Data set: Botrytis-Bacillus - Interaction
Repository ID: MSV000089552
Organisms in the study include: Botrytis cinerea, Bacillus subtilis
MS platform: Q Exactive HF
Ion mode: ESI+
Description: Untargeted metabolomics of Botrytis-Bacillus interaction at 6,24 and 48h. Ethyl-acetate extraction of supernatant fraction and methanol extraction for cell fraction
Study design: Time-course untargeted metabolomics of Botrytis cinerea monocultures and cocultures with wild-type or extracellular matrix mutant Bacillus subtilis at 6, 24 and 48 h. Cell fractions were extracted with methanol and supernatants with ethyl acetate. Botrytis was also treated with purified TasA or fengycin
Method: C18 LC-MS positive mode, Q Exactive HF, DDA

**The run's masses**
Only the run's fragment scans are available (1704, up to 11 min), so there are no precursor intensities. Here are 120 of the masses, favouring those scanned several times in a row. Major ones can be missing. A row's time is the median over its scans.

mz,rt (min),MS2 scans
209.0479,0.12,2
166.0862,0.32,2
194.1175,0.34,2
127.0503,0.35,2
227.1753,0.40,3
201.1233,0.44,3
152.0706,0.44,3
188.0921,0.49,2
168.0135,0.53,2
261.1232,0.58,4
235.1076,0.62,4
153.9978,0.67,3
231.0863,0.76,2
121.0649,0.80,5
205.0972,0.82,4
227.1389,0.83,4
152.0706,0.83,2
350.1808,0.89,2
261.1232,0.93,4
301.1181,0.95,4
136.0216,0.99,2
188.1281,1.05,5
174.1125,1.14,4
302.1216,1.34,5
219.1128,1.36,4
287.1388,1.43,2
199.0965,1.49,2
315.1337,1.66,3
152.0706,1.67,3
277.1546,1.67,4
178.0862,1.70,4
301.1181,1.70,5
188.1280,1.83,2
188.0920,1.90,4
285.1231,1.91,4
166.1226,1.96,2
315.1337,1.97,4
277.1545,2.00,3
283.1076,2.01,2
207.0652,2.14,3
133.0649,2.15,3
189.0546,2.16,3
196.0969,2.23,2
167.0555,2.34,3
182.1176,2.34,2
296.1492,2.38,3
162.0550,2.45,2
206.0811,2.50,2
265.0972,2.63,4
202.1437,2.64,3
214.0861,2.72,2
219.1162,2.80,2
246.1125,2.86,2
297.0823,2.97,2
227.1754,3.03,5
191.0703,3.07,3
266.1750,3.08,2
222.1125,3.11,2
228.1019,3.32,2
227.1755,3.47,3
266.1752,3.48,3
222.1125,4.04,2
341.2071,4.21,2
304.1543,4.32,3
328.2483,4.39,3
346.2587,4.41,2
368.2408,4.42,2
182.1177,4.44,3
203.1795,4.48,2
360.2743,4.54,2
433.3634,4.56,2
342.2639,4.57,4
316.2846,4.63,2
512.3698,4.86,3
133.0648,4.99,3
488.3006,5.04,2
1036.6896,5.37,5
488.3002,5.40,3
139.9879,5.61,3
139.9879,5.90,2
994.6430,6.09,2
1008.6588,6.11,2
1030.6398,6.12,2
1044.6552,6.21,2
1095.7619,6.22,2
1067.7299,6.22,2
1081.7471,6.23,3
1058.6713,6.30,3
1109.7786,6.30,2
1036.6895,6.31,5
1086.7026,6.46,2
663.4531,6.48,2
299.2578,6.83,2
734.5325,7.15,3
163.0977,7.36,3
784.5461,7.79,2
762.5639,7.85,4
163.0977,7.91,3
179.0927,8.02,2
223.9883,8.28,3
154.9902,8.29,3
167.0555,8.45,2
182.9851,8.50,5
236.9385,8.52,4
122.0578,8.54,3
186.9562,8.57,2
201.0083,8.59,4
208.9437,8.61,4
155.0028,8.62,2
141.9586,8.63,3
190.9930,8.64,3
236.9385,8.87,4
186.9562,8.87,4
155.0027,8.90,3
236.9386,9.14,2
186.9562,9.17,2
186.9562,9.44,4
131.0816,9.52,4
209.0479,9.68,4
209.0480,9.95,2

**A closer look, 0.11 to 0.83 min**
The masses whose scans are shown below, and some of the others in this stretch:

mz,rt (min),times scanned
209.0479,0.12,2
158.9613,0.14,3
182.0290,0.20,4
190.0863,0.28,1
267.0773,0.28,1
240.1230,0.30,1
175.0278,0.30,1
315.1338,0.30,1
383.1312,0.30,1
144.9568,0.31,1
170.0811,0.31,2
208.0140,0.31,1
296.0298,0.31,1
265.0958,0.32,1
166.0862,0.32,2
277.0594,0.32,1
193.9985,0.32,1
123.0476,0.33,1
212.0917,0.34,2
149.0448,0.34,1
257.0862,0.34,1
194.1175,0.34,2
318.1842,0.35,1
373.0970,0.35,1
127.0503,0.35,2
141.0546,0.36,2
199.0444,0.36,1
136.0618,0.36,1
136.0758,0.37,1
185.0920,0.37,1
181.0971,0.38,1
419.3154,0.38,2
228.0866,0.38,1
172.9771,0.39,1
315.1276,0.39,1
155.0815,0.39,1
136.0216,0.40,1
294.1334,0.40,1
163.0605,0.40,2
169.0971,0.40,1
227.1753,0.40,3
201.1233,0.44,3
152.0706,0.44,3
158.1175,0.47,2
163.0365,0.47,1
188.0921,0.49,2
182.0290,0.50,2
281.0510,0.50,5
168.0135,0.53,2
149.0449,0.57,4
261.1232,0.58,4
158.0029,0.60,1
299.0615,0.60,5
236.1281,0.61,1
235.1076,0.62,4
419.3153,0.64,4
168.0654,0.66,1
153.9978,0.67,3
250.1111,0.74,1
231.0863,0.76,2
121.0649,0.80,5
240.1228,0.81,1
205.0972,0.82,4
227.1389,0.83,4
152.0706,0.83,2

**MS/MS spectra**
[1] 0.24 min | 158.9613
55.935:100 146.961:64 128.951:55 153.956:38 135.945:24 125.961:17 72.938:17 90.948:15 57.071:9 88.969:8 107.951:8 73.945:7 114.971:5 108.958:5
Reads as salt cluster ion.

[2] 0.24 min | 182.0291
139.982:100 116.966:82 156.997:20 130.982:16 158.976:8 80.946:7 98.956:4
Reads as inorganic or metal-containing ion.

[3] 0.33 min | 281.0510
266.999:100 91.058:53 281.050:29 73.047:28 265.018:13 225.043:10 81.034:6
Reads as siloxane background ion.

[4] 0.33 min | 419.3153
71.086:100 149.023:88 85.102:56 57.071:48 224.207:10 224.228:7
C26H43O4+; most likely C26H42O4 as [M+H]+. No structure assigned. Likely class: Benzene and substituted derivatives.
Peak assignments:
57.071 = C4H9+
71.086 = C5H11+
85.102 = C6H13+
149.023 = C8H5O3+

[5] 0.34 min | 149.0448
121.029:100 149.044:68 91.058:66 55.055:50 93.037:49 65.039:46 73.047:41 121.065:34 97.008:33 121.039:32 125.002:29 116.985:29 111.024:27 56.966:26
No annotation.

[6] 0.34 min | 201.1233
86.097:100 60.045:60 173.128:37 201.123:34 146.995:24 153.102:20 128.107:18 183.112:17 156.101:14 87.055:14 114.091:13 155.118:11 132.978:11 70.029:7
C9H17N2O3+; most likely C9H16N2O3 as [M+H]+. No structure assigned. Likely class: Carboxylic acids and derivatives.
Peak assignments:
60.045 = C2H6NO+
70.029 = C3H4NO+
86.097 = C5H12N+
87.055 = C3H7N2O+
114.091 = C6H12NO+
128.107 = C7H14NO+
153.102 = C8H13N2O+
155.118 = C8H15N2O+
156.101 = C8H14NO2+
173.128 = C8H17N2O2+
183.112 = C9H15N2O2+
201.123 = C9H17N2O3+ (precursor)

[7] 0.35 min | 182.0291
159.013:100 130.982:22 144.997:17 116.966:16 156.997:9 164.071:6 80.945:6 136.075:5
Reads as inorganic or metal-containing ion. This scan alone may not settle the call.

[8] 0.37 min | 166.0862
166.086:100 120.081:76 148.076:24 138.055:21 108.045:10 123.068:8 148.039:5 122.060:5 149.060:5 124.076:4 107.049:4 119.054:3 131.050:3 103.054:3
[M+H]+ of C9H11NO2, probably Phenylalanine, NC(Cc1ccccc1)C(=O)O.
Candidates for C9H11NO2 [M+H]+, with the chance of each:
Phenylalanine, NC(Cc1ccccc1)C(=O)O 73%
not listed 27%
Peak assignments:
103.054 = C8H7+
107.049 = C7H7O+
108.045 = C6H6NO+
120.081 = C8H10N+ phenylalanine immonium
122.060 = C7H8NO+
123.068 = C7H9NO+•
124.076 = C7H10NO+
131.050 = C9H7O+
138.055 = C7H8NO2+
148.076 = C9H10NO+
149.060 = C9H9O2+
166.086 = C9H12NO2+ (precursor)

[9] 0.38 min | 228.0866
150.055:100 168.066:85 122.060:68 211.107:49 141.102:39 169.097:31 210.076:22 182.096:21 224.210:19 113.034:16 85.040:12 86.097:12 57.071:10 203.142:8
C10H14NO5+; most likely C10H13NO5 as [M+H]+. No structure assigned.
Peak assignments:
57.071 = C4H9+
122.060 = C7H8NO+
150.055 = C8H8NO2+
168.066 = C8H10NO3+
210.076 = C10H12NO4+

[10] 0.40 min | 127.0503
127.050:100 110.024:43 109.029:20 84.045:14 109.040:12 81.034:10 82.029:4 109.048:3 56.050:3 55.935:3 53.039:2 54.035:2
[M+H]+ of C5H6N2O2, probably Thymine, Cc1cnc(O)nc1O. Likely class: Diazines.
Candidates for C5H6N2O2 [M+H]+, with the chance of each:
Thymine, Cc1cnc(O)nc1O 88%
not listed 12%
Peak assignments:
53.039 = C4H5+
54.035 = C3H4N+
56.050 = C3H6N+
82.029 = C4H4NO+
84.045 = C4H6NO+
109.040 = C5H5N2O+
110.024 = C5H4NO2+
127.050 = C5H7N2O2+ (precursor)

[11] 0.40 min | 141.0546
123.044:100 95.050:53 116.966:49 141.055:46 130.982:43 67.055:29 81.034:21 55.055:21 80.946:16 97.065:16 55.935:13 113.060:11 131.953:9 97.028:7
C7H9O3+; most likely C7H8O3 as [M+H]+. No structure assigned.
Candidates for C7H8O3 [M+H]+, with the chance of each:
1-acetyl-3-oxabicyclo[3.1.0]hexan-2-one, CC(=O)C12CC1COC2=O 8%
4-(2-oxopropyl)-2H-furan-5-one, CC(=O)CC1=CCOC1=O 5%
2-(2-oxopropyl)-2H-furan-5-one, CC(=O)CC1C=CC(=O)O1 5%
not listed 82%
Peak assignments:
55.055 = C4H7+
67.055 = C5H7+
81.034 = C5H5O+
95.050 = C6H7O+
97.028 = C5H5O2+
97.065 = C6H9O+
113.060 = C6H9O2+
123.044 = C7H7O2+
141.055 = C7H9O3+ (precursor)

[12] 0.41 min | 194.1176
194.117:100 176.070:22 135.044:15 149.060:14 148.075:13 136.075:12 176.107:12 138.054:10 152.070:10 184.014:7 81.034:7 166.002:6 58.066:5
C11H16NO2+; most likely C11H15NO2 as [M+H]+. No structure assigned.
Peak assignments:
58.066 = C3H8N+
81.034 = C5H5O+
135.044 = C8H7O2+
148.075 = C9H10NO+
149.060 = C9H9O2+
152.070 = C8H10NO2+
176.107 = C11H14NO+
194.117 = C11H16NO2+ (precursor)

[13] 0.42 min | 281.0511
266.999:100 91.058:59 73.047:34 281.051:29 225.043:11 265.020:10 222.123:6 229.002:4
Reads as siloxane background ion.

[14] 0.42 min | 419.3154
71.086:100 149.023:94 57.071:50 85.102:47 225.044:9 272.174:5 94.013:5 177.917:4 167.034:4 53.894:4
C26H43O4+; most likely C26H42O4 as [M+H]+. No structure assigned. Likely class: Benzene and substituted derivatives.
Peak assignments:
57.071 = C4H9+
71.086 = C5H11+
85.102 = C6H13+
149.023 = C8H5O3+
167.034 = C8H7O4+

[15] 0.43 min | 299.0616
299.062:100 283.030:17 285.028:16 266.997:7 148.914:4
Ion formula probably C12H16N2O3PS+.

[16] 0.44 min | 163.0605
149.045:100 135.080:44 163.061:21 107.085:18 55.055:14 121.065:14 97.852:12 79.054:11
Reads as siloxane background ion.

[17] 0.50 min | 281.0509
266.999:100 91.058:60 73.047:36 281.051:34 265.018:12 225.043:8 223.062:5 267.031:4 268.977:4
Reads as siloxane background ion.

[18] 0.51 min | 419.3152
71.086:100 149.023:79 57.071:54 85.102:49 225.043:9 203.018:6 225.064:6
C26H43O4+; most likely C26H42O4 as [M+H]+. No structure assigned. Likely class: Benzene and substituted derivatives.
Peak assignments:
57.071 = C4H9+
71.086 = C5H11+
85.102 = C6H13+
149.023 = C8H5O3+

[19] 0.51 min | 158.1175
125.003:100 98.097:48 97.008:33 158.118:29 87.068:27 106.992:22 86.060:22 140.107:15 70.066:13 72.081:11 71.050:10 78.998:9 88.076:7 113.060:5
C8H16NO2+; most likely C8H15NO2 as [M+H]+. No structure assigned.

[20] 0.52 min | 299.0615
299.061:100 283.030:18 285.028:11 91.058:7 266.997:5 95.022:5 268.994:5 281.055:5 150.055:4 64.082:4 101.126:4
Reads as metal adduct ion.

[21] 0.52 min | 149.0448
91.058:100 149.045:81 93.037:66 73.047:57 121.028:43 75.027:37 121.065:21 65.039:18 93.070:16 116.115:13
Unassigned.

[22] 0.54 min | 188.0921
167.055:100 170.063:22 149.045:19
Reads as siloxane background ion.

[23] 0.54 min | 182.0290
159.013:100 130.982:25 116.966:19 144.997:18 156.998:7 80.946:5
Reads as inorganic or metal-containing ion. This scan alone may not settle the call.

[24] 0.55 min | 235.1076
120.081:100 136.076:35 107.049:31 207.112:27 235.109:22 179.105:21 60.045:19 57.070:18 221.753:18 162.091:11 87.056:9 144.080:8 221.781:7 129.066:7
C12H15N2O3+; most likely C12H14N2O3 as [M+H]+. No structure assigned. Likely class: Carboxylic acids and derivatives.
Candidates, with the chance of each:
CYCLO(-PHE-SER), O=C1NC(Cc2ccccc2)C(=O)NC1CO as [M+H]+ 39%
cyclo(L-Tyr-Ala), CC1NC(=O)C(Cc2ccc(O)cc2)NC1=O as [M+H]+ 4%
Ser-phe, NC(CO)C(=O)NC(Cc1ccccc1)C(=O)O as [M+H-H2O]+ 4%
not listed 53%
Peak assignments:
57.070 = C4H9+
60.045 = C2H6NO+
87.056 = C3H7N2O+
107.049 = C7H7O+
120.081 = C8H10N+
129.066 = C5H9N2O2+
136.076 = C8H10NO+
144.080 = C10H10N+
162.091 = C10H12NO+
207.112 = C11H15N2O2+
235.109 = C12H15N2O3+ (precursor)

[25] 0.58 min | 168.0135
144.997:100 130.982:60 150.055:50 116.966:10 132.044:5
Reads as inorganic or metal-containing ion. This scan alone may not settle the call.

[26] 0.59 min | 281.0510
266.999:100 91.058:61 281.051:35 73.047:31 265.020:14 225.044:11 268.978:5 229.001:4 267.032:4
Reads as siloxane background ion.

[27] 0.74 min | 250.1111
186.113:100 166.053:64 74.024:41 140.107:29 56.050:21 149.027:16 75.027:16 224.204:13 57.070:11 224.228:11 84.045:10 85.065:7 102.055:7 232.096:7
C10H20NO4S+; most likely C10H19NO4S as [M+H]+. No structure assigned. Likely class: Carboxylic acids and derivatives.
Candidates for C10H19NO4S [M+H]+, with the chance of each:
CCCCC(=O)NC(CCS(C)=O)C(=O)O (in silico) 12%
not listed 88%
Peak assignments:
56.050 = C3H6N+
57.070 = C4H9+
74.024 = C2H4NO2+
84.045 = C4H6NO+
85.065 = C5H9O+
102.055 = C4H8NO2+
140.107 = C8H14NO+
149.027 = C5H9O3S+
166.053 = C5H12NO3S+
186.113 = C9H16NO3+

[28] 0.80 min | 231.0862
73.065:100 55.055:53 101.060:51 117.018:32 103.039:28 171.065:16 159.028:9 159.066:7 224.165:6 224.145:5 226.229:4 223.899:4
Ion formula probably C10H15O6+.
Peak assignments:
55.055 = C4H7+
73.065 = C4H9O+
101.060 = C5H9O2+
103.039 = C4H7O3+
117.018 = C4H5O4+
159.028 = C6H7O5+
159.066 = C7H11O4+
171.065 = C8H11O4+

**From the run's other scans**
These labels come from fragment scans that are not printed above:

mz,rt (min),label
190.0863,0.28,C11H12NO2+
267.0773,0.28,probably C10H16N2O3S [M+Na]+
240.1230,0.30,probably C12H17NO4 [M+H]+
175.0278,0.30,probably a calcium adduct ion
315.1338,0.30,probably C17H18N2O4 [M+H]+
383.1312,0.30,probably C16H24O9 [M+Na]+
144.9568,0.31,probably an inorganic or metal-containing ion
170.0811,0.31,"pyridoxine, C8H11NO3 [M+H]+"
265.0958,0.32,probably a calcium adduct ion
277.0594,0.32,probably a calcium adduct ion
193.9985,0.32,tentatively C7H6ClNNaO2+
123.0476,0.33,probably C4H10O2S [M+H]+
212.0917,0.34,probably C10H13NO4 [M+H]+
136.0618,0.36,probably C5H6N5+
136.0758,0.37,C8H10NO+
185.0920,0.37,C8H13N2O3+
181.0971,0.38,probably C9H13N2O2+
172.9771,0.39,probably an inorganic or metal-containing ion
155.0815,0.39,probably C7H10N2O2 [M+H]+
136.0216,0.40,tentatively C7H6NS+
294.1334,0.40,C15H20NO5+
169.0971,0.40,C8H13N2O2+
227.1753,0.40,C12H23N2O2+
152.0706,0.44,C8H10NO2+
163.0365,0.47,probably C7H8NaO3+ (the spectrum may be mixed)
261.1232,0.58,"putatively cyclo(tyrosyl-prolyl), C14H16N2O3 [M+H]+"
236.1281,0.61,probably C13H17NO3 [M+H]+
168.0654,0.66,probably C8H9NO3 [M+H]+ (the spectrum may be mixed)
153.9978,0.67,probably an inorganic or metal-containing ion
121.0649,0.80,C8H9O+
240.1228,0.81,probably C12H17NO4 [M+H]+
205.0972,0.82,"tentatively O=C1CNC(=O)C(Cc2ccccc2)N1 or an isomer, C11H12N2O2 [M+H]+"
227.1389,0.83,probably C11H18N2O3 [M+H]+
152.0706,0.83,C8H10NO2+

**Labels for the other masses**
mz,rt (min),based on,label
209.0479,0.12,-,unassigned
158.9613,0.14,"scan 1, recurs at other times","probably a salt cluster ion (perhaps background, or a peak's tail)"
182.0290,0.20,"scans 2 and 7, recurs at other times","probably an inorganic or metal-containing ion (perhaps background, or a peak's tail)"
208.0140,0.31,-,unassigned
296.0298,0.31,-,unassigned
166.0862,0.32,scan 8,"likely Phenylalanine, C9H11NO2 [M+H]+"
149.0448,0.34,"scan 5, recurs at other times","unassigned (perhaps background, or a peak's tail)"
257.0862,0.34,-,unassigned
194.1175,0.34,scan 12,probably C11H15NO2 [M+H]+
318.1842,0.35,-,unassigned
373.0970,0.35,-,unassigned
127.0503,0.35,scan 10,"likely Thymine, C5H6N2O2 [M+H]+"
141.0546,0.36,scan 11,probably C7H8O3 [M+H]+
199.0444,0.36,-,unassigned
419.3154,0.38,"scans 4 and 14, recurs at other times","probably C26H42O4 [M+H]+ (perhaps background, or a peak's tail)"
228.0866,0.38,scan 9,probably C10H13NO5 [M+H]+
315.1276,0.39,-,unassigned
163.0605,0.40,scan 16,probably a siloxane background ion
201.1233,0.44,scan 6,probably C9H16N2O3 [M+H]+
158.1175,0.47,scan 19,probably C8H15NO2 [M+H]+
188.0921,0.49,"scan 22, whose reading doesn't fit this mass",unassigned
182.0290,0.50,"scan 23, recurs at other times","probably an inorganic or metal-containing ion (perhaps background, or a peak's tail)"
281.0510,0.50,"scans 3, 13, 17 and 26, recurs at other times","probably a siloxane background ion (perhaps background, or a peak's tail)"
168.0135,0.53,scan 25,probably an inorganic or metal-containing ion
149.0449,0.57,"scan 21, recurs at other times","unassigned (perhaps background, or a peak's tail)"
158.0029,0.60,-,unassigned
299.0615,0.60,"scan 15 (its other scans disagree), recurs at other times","tentatively C12H16N2O3PS+ (perhaps background, or a peak's tail)"
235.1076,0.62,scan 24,probably C12H14N2O3 [M+H]+
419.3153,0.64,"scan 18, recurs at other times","probably C26H42O4 [M+H]+ (perhaps background, or a peak's tail)"
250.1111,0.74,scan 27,probably C10H19NO4S [M+H]+
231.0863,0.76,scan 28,tentatively C10H15O6+